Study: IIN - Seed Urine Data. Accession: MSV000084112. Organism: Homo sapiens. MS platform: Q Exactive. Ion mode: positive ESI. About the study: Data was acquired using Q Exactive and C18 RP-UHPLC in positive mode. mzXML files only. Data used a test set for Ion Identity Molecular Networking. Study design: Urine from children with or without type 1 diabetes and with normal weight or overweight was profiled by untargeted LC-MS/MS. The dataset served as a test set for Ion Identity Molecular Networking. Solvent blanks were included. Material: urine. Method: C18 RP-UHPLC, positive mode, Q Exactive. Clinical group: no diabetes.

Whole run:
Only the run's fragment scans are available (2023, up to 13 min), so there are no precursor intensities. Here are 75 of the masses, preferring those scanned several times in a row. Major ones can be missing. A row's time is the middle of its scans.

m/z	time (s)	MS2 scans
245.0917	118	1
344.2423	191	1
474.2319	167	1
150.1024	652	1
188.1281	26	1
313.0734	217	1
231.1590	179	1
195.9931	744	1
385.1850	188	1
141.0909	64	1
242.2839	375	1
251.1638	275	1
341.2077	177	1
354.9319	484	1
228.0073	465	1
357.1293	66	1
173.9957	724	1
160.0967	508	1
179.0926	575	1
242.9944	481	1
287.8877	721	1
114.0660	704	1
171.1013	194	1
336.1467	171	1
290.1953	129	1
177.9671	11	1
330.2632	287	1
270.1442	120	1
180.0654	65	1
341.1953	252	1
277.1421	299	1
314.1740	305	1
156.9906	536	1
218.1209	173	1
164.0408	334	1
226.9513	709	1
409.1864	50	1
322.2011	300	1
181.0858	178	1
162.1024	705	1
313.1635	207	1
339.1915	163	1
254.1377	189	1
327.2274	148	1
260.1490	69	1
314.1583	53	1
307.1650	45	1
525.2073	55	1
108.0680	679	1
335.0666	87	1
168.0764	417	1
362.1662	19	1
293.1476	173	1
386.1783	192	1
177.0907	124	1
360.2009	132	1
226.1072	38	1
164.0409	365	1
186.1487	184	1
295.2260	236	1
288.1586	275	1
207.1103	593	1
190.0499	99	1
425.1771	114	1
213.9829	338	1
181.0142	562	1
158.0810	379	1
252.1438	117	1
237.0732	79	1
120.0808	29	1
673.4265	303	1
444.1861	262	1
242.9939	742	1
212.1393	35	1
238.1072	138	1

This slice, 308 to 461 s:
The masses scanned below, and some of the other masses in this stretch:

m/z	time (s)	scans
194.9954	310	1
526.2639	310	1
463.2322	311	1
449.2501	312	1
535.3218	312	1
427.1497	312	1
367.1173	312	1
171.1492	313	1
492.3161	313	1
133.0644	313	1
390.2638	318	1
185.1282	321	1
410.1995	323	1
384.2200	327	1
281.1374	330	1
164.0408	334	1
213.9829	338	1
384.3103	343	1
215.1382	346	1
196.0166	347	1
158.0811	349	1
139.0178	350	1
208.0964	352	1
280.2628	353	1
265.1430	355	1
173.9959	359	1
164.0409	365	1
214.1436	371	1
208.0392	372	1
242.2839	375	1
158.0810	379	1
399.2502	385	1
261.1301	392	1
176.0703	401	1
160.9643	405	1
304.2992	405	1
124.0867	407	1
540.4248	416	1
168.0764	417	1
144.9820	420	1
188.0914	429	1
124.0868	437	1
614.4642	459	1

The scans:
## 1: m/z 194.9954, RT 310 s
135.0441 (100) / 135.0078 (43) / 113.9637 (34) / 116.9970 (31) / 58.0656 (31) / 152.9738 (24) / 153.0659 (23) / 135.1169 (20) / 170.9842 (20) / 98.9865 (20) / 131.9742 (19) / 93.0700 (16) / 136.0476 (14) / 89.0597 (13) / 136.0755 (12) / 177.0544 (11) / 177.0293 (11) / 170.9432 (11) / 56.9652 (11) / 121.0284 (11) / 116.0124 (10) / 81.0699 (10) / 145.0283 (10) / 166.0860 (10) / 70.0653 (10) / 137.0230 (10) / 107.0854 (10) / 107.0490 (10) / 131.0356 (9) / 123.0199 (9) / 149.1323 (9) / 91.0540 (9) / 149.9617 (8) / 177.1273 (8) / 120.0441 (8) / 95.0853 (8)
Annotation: Reads as calcium adduct ion (CaC2H8N4O2Cl+).

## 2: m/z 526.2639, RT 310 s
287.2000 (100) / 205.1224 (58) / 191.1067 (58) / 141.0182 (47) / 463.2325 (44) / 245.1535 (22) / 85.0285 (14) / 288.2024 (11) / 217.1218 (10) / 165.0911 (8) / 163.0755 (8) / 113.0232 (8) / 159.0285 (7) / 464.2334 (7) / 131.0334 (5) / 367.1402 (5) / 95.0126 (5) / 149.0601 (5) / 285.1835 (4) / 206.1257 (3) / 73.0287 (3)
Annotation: Likely formula C26H36O10 ([M+NH4]+, ion C26H40NO10+). Likely class: Prenol lipids.
Peaks:
  85.0285: C4H5O2+
  95.0126: C5H3O2+
  113.0232: C5H5O3+
  131.0334: C5H7O4+
  141.0182: C6H5O4+
  149.0601: C9H9O2+
  159.0285: C6H7O5+
  163.0755: C10H11O2+
  165.0911: C10H13O2+
  191.1067: C12H15O2+
  205.1224: C13H17O2+
  217.1218: C14H17O2+
  245.1535: C16H21O2+
  287.2000: C19H27O2+
  367.1402: C18H23O8+
  463.2325: C25H35O8+ loss of CH5NO2

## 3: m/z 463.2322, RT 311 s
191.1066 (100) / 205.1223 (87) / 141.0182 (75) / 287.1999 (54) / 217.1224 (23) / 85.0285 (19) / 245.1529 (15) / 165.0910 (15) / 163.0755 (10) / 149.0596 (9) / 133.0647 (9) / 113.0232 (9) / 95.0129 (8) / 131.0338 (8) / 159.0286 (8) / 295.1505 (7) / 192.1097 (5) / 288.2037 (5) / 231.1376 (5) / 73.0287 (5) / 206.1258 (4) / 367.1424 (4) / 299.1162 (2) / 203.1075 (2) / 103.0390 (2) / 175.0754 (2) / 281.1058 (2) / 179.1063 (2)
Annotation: The ion is C25H35O8+.
Peaks:
  73.0287: C3H5O2+
  85.0285: C4H5O2+
  95.0129: C5H3O2+
  113.0232: C5H5O3+
  131.0338: C5H7O4+
  133.0647: C9H9O+
  141.0182: C6H5O4+
  149.0596: C9H9O2+
  159.0286: C6H7O5+
  163.0755: C10H11O2+
  165.0910: C10H13O2+
  191.1066: C12H15O2+
  205.1223: C13H17O2+
  217.1224: C14H17O2+
  231.1376: C15H19O2+
  245.1529: C16H21O2+
  287.1999: C19H27O2+

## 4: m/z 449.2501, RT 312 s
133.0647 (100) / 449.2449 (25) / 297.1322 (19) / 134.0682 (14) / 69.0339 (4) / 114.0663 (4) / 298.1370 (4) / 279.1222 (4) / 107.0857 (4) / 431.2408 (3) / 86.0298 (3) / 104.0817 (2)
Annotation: Ion formula probably C23H38NaO7+. This scan alone may not settle the call.
Peaks:
  69.0339: C4H5O+
  133.0647: C9H9O+

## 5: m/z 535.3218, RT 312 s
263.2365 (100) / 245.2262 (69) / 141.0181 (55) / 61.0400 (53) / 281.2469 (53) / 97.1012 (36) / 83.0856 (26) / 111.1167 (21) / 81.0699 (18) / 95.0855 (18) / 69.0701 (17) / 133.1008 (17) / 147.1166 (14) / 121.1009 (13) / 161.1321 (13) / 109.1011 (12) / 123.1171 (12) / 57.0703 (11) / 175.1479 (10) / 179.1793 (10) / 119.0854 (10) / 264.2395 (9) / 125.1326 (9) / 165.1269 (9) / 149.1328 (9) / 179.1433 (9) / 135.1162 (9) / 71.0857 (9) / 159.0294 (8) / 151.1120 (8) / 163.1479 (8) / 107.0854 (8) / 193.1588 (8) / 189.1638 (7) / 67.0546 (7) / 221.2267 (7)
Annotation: Small ions: 163.1479 C12H19+, 161.1321 C12H17+, 151.1120 C10H15O+, 149.1328 C11H17+, 147.1166 C11H15+, 135.1162 C10H15+, 133.1008 C10H13+, 125.1326 C9H17+, 123.1171 C9H15+, 121.1009 C9H13+, 119.0854 C9H11+, 111.1167 C8H15+, 109.1011 C8H13+, 107.0854 C8H11+, 97.1012 C7H13+, 95.0855 C7H11+, 83.0856 C6H11+, 81.0699 C6H9+, 71.0857 C5H11+, 69.0701 C5H9+, 67.0546 C5H7+, 57.0703 C4H9+.

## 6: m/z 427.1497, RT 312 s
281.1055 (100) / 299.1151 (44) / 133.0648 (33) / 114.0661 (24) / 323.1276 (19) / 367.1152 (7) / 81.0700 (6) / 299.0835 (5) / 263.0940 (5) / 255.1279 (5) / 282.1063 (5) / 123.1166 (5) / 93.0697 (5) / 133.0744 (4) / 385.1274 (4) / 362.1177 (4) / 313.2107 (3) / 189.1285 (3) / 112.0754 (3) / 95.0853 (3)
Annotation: Small ions: 114.0661 C4H8N3O+, 81.0700 C6H9+.

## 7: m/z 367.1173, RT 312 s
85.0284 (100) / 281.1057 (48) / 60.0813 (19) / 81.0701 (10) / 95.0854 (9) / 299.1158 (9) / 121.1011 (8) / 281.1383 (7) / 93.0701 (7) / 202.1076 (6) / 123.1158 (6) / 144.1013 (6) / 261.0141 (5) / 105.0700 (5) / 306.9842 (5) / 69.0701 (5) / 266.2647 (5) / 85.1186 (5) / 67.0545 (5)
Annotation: Small ions: 121.1011 C9H13+, 105.0700 C8H9+, 95.0854 C7H11+, 93.0701 C7H9+, 85.0284 C4H5O2+, 81.0701 C6H9+, 60.0813 C3H10N+. Ranked ion formulas (unconfirmed): C13H23N2O8S+ 0.11.

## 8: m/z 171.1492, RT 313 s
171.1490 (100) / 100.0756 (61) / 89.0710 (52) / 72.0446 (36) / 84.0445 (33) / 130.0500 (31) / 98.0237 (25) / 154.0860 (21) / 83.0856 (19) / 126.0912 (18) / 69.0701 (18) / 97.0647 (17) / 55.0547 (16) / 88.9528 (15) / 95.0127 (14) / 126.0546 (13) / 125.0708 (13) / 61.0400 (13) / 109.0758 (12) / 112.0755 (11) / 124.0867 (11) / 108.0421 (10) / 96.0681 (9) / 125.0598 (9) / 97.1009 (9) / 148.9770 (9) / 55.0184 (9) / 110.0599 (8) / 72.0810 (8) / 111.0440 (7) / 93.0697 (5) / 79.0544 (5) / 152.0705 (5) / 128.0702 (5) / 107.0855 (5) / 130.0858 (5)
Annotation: Likely formula C9H18N2O ([M+H]+, ion C9H19N2O+).
Peaks:
  55.0184: C3H3O+
  55.0547: C4H7+
  69.0701: C5H9+
  72.0446: C3H6NO+ loss of C6H13N
  72.0810: C4H10N+ loss of C5H9NO
  79.0544: C6H7+
  83.0856: C6H11+ loss of C3H8N2O
  84.0445: C4H6NO+ loss of C5H13N
  89.0710: C3H9N2O+ loss of C6H10
  93.0697: C7H9+
  97.0647: C6H9O+ loss of C3H10N2
  97.1009: C7H13+ loss of C2H6N2O
  100.0756: C5H10NO+ loss of C4H9N
  107.0855: C8H11+
  109.0758: C6H9N2+
  112.0755: C6H10NO+ loss of C3H9N
  126.0912: C7H12NO+ loss of C2H7N
  171.1490: C9H19N2O+ (precursor)

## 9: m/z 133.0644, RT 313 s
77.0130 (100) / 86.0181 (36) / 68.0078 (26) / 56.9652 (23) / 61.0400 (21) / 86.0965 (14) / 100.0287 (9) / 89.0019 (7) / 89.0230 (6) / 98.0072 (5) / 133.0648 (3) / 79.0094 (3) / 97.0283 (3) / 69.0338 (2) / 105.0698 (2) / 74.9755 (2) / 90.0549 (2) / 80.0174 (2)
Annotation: Small ions: 86.0965 C5H12N+.

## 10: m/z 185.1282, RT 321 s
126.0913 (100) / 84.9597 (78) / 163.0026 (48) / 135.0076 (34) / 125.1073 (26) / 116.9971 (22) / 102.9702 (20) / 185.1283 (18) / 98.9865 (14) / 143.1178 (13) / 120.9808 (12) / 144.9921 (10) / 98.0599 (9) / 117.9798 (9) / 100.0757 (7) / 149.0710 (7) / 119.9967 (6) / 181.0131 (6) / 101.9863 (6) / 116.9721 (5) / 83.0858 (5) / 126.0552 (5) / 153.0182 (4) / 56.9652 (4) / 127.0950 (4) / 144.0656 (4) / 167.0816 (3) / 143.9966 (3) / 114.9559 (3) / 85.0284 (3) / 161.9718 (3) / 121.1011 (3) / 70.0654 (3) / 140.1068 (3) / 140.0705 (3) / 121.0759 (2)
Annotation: Likely formula C9H16N2O2 ([M+H]+, ion C9H17N2O2+). Much of the strong signal is not assigned to this ion.

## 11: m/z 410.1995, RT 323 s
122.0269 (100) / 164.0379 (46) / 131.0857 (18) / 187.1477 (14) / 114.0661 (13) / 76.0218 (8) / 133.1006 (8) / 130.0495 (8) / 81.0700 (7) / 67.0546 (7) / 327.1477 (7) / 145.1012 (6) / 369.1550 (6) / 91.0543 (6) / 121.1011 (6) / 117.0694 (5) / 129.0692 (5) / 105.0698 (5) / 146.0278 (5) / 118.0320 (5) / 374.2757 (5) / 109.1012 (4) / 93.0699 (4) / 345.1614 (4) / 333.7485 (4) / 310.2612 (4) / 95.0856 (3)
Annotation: Likely formula C21H31NO5S ([M+H]+, ion C21H32NO5S+).
Peaks:
  67.0546: C5H7+
  76.0218: C2H6NS+
  81.0700: C6H9+
  91.0543: C7H7+
  93.0699: C7H9+
  105.0698: C8H9+
  109.1012: C8H13+
  117.0694: C9H9+
  118.0320: C4H8NOS+
  121.1011: C9H13+
  122.0269: C3H8NO2S+
  129.0692: C10H9+
  130.0495: C5H8NO3+
  131.0857: C10H11+
  133.1006: C10H13+
  145.1012: C11H13+
  146.0278: C5H8NO2S+
  164.0379: C5H10NO3S+
  187.1477: C14H19+
Chance of each structure for C21H31NO5S [M+H]+:
  CCCCCC=CC=CC=CC=CC(CC(=O)O)SCC(NC(C)=O)C(=O)O (in silico) 0.20
  none of these 0.80

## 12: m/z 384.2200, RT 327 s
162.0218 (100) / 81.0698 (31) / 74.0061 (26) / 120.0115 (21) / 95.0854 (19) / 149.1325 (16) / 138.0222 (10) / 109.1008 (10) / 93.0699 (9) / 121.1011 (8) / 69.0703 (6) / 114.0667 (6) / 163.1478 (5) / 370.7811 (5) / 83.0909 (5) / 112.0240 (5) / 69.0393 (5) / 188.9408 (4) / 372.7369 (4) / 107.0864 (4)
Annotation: Likely formula C20H33NO4S ([M+H]+, ion C20H34NO4S+).
Peaks:
  69.0703: C5H9+
  74.0061: C2H4NS+
  81.0698: C6H9+
  93.0699: C7H9+
  95.0854: C7H11+
  109.1008: C8H13+
  120.0115: C3H6NO2S+
  121.1011: C9H13+
  138.0222: C3H8NO3S+
  149.1325: C11H17+
  162.0218: C5H8NO3S+
  163.1478: C12H19+

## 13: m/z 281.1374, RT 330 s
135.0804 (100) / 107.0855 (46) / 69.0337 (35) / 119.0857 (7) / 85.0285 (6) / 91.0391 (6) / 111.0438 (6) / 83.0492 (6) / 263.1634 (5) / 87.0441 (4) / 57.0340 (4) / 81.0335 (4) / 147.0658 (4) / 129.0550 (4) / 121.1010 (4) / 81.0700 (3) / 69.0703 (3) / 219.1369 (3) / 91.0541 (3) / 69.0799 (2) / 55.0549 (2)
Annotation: The ion is C15H21O5+.
Peaks:
  57.0340: C3H5O+
  69.0337: C4H5O+
  81.0335: C5H5O+
  83.0492: C5H7O+
  85.0285: C4H5O2+
  87.0441: C4H7O2+
  91.0391: C3H7O3+
  107.0855: C8H11+
  111.0438: C6H7O2+
  119.0857: C9H11+
  135.0804: C9H11O+
Chance of each structure for C15H22O6 [M+H-H2O]+:
  Cc1ccc(C2OC(CO)C(O)C(C(O)CO)O2)cc1C 0.27
  Cc1ccc(C2OCC(O)C(C(O)C(O)CO)O2)cc1C 0.09
  Cc1ccc(C2OCC(O)C(C(O)C(O)CO)O2)c(C)c1 0.07
  none of these 0.57

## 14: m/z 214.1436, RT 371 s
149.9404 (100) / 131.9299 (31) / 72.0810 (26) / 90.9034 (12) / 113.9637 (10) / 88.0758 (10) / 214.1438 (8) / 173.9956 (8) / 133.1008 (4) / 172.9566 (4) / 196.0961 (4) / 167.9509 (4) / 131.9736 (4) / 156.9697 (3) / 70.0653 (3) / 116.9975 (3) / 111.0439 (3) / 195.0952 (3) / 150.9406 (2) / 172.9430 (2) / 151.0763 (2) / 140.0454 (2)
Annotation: Ion formula probably C11H20NO3+. This ion alone may not settle the call. Much of the strong signal is not assigned to this ion.

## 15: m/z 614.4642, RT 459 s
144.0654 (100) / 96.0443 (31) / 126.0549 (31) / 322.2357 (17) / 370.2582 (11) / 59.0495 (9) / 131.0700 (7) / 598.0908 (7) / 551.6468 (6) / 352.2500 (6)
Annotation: Small ions: 144.0654 C6H10NO3+, 126.0549 C6H8NO2+, 59.0495 C3H7O+. Ranked ion formulas (unconfirmed): C34H64NO8+ 0.14.

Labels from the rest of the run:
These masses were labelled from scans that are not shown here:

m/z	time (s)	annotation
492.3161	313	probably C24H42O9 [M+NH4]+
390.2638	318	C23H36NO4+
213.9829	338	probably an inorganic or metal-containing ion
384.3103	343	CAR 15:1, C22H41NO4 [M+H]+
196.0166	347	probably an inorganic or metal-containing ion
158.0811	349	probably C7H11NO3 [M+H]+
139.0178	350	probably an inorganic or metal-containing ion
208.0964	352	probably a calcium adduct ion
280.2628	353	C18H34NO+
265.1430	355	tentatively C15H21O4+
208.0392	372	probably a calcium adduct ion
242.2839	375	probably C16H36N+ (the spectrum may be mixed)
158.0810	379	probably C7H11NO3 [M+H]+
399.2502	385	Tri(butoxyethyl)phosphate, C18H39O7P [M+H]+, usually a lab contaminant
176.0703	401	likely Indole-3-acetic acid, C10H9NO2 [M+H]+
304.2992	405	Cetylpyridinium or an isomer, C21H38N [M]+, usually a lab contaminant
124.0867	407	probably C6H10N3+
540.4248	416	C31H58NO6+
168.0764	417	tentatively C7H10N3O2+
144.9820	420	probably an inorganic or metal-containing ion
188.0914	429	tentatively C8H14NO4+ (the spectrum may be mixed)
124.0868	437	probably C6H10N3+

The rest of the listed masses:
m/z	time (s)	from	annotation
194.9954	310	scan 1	probably a calcium adduct ion
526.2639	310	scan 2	probably C26H36O10 [M+NH4]+
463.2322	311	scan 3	C25H35O8+
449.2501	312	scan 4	tentatively C23H38NaO7+
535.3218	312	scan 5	unknown
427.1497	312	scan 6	unknown
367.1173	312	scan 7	unknown
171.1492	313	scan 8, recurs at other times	probably C9H18N2O [M+H]+ (perhaps background, or a peak's tail)
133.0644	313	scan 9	unknown
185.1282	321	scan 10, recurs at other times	probably C9H16N2O2 [M+H]+ (the spectrum may be mixed) (perhaps background, or a peak's tail)
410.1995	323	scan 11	probably C21H31NO5S [M+H]+
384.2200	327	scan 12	probably C20H33NO4S [M+H]+
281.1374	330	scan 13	C15H21O5+
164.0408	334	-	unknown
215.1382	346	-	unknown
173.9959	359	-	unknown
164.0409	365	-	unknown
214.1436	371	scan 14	tentatively C11H20NO3+ (the spectrum may be mixed)
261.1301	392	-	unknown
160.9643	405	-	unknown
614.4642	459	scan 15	unknown